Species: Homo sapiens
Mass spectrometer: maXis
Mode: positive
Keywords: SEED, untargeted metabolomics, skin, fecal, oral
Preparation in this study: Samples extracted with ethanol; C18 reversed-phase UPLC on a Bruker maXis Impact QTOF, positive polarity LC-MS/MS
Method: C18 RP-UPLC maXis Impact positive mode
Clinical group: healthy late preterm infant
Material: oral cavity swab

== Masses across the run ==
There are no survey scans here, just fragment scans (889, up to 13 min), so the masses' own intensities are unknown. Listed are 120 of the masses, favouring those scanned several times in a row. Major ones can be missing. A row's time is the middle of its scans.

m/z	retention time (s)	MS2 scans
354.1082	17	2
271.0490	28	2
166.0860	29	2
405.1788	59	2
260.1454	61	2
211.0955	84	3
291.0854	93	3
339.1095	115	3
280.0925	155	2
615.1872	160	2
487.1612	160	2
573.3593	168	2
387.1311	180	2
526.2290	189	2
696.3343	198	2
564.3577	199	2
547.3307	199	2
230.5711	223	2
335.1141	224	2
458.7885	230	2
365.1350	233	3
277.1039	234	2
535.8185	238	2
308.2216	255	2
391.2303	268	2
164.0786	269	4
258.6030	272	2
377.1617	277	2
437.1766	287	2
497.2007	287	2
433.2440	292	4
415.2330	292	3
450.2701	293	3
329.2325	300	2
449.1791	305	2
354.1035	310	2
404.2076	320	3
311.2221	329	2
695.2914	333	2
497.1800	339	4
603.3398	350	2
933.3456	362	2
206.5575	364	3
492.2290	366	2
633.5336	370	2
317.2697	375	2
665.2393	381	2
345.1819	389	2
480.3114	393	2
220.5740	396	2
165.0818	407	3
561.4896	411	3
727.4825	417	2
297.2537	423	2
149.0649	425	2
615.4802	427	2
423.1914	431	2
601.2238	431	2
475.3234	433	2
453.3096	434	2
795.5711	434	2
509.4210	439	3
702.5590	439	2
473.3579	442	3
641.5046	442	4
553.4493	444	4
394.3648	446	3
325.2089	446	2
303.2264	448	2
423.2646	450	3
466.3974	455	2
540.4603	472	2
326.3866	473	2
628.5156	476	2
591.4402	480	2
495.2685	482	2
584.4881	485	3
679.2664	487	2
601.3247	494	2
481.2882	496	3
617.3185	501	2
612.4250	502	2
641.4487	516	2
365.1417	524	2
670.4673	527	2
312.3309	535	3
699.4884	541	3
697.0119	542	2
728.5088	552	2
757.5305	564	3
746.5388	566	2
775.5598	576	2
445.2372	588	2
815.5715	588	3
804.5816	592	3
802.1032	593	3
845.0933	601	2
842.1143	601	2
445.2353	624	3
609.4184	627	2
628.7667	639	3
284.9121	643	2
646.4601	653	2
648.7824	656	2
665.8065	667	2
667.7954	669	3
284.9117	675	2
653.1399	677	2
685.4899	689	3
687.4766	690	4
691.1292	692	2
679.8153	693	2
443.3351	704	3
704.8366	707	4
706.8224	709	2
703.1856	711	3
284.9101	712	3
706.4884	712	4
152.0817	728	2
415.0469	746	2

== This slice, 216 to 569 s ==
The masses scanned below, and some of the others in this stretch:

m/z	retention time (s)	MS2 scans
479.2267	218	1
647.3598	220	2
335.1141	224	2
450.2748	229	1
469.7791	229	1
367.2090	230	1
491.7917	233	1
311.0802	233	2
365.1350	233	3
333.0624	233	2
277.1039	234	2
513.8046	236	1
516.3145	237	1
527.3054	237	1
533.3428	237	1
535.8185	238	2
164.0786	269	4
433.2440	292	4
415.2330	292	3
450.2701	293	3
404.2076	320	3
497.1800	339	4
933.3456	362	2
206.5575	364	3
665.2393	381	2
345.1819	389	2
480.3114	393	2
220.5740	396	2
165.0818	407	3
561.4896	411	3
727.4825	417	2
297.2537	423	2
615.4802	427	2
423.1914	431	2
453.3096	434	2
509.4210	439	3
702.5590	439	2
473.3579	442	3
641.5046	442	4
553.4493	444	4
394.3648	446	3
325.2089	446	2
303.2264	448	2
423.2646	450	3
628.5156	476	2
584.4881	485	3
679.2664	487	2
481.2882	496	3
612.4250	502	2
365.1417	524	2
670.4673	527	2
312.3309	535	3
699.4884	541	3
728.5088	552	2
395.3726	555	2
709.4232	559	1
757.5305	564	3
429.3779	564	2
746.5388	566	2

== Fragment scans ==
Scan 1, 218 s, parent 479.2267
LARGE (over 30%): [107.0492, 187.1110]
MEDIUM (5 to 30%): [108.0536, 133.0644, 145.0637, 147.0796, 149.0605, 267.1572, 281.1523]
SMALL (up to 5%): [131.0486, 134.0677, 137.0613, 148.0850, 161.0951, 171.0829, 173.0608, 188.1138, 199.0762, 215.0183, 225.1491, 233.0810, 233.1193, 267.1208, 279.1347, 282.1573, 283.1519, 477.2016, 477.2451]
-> Tentatively OCC1OC(OC(CCc2ccc(O)cc2)CC(O)CCc2ccc(O)cc2)C(O)C(O)C1O or a related isomer (C25H34O9, [M+H]+).
Annotated peaks:
- 107.0492 C7H7O+
- 131.0486 C9H7O+
- 133.0644 C9H9O+
- 145.0637 C10H9O+
- 147.0796 C10H11O+
- 149.0605 C9H9O2+
- 161.0951 C11H13O+
- 187.1110 C13H15O+
- 267.1572 C15H23O4+
- 281.1523 C19H21O2+

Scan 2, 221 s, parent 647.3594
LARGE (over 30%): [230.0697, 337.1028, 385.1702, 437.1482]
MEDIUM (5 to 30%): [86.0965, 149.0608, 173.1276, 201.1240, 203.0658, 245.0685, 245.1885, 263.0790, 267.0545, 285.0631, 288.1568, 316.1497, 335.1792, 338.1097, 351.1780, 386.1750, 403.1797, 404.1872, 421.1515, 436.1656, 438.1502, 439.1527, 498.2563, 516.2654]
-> Likely formula C28H50N6O11 ([M+H]+, ion C28H51N6O11+). A better scan would help confirm this.
Annotated peaks:
- 86.0965 C5H12N+
- 173.1276 C8H17N2O2+
- 201.1240 C9H17N2O3+
- 203.0658 C7H11N2O5+
- 230.0697 C15H8N3+
- 316.1497 C13H22N3O6+
- 404.1872 C13H30N3O11+
- 436.1656 C15H26N5O10+
- 437.1482 C15H25N4O11+
- 516.2654 C22H38N5O9+
Candidates for C28H50N6O11 [M+H]+, with the chance of each:
- CCC(C)C(NC(=O)C(CC(=O)O)NC(=O)C(N)CO)C(=O)NC(CO)C(=O)NC(CC(C)C)C(=O)NC(CC(C)C)C(=O)O, p=0.15
- something else, p=0.85

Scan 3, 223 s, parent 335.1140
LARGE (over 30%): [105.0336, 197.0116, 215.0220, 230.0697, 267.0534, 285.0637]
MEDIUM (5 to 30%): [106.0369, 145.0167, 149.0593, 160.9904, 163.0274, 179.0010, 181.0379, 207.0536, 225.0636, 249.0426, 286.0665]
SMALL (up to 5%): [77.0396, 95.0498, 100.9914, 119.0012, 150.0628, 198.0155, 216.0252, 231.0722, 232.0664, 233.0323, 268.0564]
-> Likely metal adduct ion.

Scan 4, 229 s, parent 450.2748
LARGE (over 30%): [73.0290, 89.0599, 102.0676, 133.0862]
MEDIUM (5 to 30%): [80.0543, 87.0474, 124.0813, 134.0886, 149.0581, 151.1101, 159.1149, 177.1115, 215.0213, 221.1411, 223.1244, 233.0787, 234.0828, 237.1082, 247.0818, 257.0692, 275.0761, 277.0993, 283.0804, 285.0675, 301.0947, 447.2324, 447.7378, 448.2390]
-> Fragments with one fitting formula: 89.0599 C4H9O2+, 73.0290 C3H5O2+. Possible markers: 89.0599 (polyethylene glycol unit).

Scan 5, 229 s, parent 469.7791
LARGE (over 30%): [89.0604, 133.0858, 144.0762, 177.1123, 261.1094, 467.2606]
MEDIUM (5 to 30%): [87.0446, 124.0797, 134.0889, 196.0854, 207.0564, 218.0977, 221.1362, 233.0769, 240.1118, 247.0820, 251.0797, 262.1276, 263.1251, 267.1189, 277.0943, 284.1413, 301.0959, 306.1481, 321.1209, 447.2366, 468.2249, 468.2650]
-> Fragments with one fitting formula: 89.0604 C4H9O2+, 87.0446 C4H7O2+. Possible markers: 89.0604 (polyethylene glycol unit).

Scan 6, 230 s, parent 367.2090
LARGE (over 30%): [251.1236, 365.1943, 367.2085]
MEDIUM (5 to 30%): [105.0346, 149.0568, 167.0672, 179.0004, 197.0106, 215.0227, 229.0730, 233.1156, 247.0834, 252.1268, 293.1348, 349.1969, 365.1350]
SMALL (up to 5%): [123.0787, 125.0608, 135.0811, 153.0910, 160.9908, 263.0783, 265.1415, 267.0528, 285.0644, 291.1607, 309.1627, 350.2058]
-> Ion formula probably C18H32NaO6+. A better scan would help confirm this.

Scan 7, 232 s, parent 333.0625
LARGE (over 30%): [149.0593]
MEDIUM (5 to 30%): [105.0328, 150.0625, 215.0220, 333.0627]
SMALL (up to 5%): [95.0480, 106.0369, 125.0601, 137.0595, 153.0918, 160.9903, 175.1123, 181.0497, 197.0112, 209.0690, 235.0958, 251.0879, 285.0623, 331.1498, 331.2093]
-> Likely Sulfadimethoxine, COc1cc(NS(=O)(=O)c2ccc(N)cc2)nc(OC)n1 (C12H14N4O4S, [M+Na]+). Likely class: Benzene and substituted derivatives. This ion alone may not settle the call.
Annotated peaks:
- 105.0328 C7H5O+
- 149.0593 C9H9O2+
- 333.0627 precursor

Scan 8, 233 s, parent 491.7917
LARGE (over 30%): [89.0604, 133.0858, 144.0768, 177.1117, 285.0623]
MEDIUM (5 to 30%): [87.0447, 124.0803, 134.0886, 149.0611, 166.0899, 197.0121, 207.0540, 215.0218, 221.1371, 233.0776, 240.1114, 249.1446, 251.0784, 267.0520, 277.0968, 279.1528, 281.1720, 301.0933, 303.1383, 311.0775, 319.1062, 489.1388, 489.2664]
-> Fragments with one fitting formula: 89.0604 C4H9O2+, 87.0447 C4H7O2+. Possible markers: 89.0604 (polyethylene glycol unit).

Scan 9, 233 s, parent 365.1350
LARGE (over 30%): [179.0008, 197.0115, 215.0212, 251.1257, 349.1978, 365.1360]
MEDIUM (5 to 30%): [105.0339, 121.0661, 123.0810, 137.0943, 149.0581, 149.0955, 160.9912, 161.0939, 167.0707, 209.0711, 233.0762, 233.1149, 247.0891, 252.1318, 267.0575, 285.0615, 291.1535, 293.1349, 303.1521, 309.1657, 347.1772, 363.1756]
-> Fragments with one fitting formula: 123.0810 C8H11O+.

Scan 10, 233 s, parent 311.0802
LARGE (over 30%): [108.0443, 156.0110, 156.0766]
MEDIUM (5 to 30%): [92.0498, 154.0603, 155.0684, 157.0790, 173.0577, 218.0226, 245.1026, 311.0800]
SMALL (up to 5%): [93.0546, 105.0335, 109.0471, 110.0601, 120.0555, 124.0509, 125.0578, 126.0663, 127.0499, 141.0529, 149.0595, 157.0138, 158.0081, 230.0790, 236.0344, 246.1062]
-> Comes out with scan 7, and the two masses fit one molecule, C12H14N4O4S, as [M+Na]+ there and [M+H]+ here. Likely Sulfadimethoxine, COc1cc(NS(=O)(=O)c2ccc(N)cc2)nc(OC)n1 (C12H14N4O4S, [M+H]+). Likely class: Benzene and substituted derivatives.
Annotated peaks:
- 92.0498 C6H6N+
- 108.0443 C6H6NO+
- 127.0499 C5H7N2O2+
- 154.0603 C6H8N3O2+
- 156.0110 C6H6NO2S+
- 156.0766 C6H10N3O2+
- 218.0226 C6H8N3O4S+ (C6H7N lost)
- 245.1026 C12H13N4O2+ (H2O2S lost)
- 311.0800 precursor
Candidates for C12H14N4O4S [M+H]+, with the chance of each:
- Sulfadimethoxine, COc1cc(NS(=O)(=O)c2ccc(N)cc2)nc(OC)n1, p=0.79
- sulphamoprine, COc1cc(OC)nc(NS(=O)(=O)c2ccc(N)cc2)n1, p=0.09
- Sulfadoxine, COc1ncnc(NS(=O)(=O)c2ccc(N)cc2)c1OC, p=0.05
- something else, p=0.07

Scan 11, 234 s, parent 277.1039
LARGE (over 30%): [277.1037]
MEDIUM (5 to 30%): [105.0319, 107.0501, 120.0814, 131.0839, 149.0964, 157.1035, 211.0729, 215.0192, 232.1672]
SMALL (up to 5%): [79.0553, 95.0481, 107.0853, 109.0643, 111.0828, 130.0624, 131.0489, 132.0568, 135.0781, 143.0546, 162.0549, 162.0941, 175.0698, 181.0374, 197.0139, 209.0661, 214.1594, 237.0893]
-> Fragments with one fitting formula: 107.0853 C8H11+, 107.0501 C7H7O+, 79.0553 C6H7+.

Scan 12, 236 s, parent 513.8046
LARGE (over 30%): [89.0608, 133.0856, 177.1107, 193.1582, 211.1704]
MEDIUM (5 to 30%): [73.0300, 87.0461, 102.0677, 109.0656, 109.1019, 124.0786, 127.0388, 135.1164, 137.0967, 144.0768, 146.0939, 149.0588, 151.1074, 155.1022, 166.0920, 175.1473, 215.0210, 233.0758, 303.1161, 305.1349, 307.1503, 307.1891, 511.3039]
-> Fragments with one fitting formula: 137.0967 C9H13O+, 135.1164 C10H15+, 109.1019 C8H13+, 109.0656 C7H9O+, 89.0608 C4H9O2+. Possible markers: 89.0608 (polyethylene glycol unit).

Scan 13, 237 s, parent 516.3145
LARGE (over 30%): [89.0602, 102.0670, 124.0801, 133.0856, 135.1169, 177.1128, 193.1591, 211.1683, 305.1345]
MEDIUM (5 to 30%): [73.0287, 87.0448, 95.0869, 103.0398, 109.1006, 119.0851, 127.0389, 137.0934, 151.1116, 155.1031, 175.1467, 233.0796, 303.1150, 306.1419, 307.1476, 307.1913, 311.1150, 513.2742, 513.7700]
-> Ion formula probably C26H46NO9+. A better scan would help confirm this.
Annotated peaks:
- 73.0287 C3H5O2+
- 87.0448 C4H7O2+
- 89.0602 C4H9O2+
- 103.0398 C4H7O3+
- 109.1006 C8H13+
- 119.0851 C9H11+
- 127.0389 C6H7O3+
- 133.0856 C6H13O3+
- 135.1169 C10H15+
- 151.1116 C10H15O+
- 175.1467 C13H19+
- 177.1128 C8H17O4+
- 193.1591 C13H21O+
- 211.1683 C13H23O2+
- 233.0796 C13H13O4+
- 307.1913 C18H27O4+

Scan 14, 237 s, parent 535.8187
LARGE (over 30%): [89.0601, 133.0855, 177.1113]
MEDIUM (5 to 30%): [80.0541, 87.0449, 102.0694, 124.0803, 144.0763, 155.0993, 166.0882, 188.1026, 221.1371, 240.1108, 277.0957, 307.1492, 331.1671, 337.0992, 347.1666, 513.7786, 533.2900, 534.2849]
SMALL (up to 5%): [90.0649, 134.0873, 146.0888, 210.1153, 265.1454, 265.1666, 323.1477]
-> Fragments with one fitting formula: 89.0601 C4H9O2+, 87.0449 C4H7O2+. Possible markers: 89.0601 (polyethylene glycol unit).

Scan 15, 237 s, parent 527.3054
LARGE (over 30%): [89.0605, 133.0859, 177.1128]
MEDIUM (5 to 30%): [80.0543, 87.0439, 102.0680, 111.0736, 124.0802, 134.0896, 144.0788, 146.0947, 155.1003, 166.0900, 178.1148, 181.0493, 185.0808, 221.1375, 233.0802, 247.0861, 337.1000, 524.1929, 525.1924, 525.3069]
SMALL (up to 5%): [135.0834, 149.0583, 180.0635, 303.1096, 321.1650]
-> Ion formula probably C24H47O12+.
Annotated peaks:
- 87.0439 C4H7O2+
- 89.0605 C4H9O2+
- 133.0859 C6H13O3+
- 177.1128 C8H17O4+
- 181.0493 C9H9O4+
- 185.0808 C9H13O4+
- 221.1375 C10H21O5+
- 233.0802 C13H13O4+

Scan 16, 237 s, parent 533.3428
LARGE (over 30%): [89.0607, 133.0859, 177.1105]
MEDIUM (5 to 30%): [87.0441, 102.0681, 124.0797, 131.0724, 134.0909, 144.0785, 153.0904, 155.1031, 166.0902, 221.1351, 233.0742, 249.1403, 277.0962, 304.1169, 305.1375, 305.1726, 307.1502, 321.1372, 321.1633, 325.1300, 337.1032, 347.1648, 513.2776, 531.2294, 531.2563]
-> Fragments with one fitting formula: 89.0607 C4H9O2+, 87.0441 C4H7O2+. Possible markers: 89.0607 (polyethylene glycol unit).

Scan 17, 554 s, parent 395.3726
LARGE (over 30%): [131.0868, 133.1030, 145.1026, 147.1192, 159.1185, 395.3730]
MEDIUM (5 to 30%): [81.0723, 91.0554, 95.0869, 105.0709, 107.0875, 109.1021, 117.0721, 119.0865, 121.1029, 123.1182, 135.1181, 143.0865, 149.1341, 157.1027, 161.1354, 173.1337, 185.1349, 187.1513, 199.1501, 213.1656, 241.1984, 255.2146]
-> Fragments with one fitting formula: 143.0865 C11H11+, 119.0865 C9H11+, 109.1021 C8H13+, 105.0709 C8H9+.

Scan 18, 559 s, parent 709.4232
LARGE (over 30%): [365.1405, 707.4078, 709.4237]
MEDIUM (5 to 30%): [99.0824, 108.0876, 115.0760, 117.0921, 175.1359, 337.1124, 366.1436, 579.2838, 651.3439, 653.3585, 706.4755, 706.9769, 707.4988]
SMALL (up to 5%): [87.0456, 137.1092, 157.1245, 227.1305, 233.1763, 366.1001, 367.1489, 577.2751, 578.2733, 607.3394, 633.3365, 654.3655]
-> Losses from the precursor: C4H8 to 653.3585. Fragments with one fitting formula: 115.0760 C6H11O2+.

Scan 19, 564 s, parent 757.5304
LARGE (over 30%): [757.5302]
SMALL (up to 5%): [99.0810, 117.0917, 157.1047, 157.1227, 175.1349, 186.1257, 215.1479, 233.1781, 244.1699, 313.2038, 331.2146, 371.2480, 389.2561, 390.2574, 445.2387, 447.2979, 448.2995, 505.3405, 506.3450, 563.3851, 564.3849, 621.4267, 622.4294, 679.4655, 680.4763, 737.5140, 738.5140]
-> Ion formula probably C42H75N2NaO6P+. This ion alone may not settle the call.
Annotated peaks:
- 99.0810 C6H11O+
- 117.0917 C6H13O2+
- 157.1227 C9H17O2+
- 186.1257 C11H17NNa+
- 244.1699 C16H22NO+
- 757.5302 precursor

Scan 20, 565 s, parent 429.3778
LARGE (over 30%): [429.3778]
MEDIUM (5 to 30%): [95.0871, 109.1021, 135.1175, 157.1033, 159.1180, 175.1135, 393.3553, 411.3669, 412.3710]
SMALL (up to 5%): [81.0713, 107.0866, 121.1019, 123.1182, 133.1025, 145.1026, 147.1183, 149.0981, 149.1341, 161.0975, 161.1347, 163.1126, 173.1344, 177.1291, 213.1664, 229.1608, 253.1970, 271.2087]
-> Losses from the precursor: H2O to 411.3669, 2 H2O to 393.3553. Fragments with one fitting formula: 163.1126 C11H15O+, 135.1175 C10H15+, 121.1019 C9H13+, 109.1021 C8H13+.

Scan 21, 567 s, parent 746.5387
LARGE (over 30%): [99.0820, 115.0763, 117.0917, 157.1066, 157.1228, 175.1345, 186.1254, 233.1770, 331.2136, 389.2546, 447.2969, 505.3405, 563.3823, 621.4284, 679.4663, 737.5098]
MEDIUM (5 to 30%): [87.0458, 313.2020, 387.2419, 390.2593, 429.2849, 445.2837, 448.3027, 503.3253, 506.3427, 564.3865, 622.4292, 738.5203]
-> Fragments with one fitting formula: 157.1228 C9H17O2+, 117.0917 C6H13O2+, 115.0763 C6H11O2+.

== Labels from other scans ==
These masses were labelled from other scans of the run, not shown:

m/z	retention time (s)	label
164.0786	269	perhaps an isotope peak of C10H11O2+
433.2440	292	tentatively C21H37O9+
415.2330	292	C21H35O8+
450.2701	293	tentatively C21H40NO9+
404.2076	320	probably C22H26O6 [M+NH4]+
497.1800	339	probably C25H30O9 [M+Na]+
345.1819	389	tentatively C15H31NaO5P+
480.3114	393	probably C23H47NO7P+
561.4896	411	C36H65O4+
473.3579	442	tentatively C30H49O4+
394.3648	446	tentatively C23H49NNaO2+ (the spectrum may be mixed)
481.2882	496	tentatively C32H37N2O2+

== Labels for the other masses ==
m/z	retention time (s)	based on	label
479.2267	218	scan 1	tentatively OCC1OC(OC(CCc2ccc(O)cc2)CC(O)CCc2ccc(O)cc2)C(O)C(O)C1O or an isomer, C25H34O9 [M+H]+
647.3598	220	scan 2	probably C28H50N6O11 [M+H]+
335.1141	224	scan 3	probably a metal adduct ion
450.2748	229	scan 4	unknown
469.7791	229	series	probably an ethoxylated polymer, in a series 44.026 Da apart in neutral mass
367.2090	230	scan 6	tentatively C18H32NaO6+
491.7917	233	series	probably an ethoxylated polymer, in a series 44.026 Da apart in neutral mass
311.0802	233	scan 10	likely Sulfadimethoxine, C12H14N4O4S [M+H]+, often an added standard
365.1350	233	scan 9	unknown
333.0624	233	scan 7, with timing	probably [M+Na]+ of the molecule that gives 311.0802 (likely Sulfadimethoxine), often an added standard
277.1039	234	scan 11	unknown
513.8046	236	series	probably an ethoxylated polymer, in a series 44.026 Da apart in neutral mass
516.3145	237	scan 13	tentatively C26H46NO9+
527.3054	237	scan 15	tentatively C24H47O12+
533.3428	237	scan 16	unknown
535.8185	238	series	probably an ethoxylated polymer, in a series 44.026 Da apart in neutral mass
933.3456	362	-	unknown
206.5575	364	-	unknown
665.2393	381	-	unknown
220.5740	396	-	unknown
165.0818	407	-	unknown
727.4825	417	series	probably an ethoxylated polymer, in a series 44.026 Da apart in neutral mass
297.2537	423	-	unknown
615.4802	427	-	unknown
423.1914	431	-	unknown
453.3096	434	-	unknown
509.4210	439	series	probably an ethoxylated polymer, in a series 44.026 Da apart in neutral mass
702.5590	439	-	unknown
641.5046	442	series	probably an ethoxylated polymer, in a series 44.026 Da apart in neutral mass
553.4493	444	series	probably an ethoxylated polymer, in a series 44.026 Da apart in neutral mass
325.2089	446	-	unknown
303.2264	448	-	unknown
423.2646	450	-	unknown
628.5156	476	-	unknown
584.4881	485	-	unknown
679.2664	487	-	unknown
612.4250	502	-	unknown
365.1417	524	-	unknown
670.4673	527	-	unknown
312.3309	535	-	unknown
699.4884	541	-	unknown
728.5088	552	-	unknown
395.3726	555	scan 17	unknown
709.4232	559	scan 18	unknown
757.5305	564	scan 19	tentatively C42H75N2NaO6P+
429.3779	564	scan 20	unknown
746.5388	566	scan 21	unknown

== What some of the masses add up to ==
- At 233 s, 2 masses probably come from one molecule, likely Sulfadimethoxine (C12H14N4O4S), often an added standard: 311.0802 [M+H]+ and 333.0624 [M+Na]+.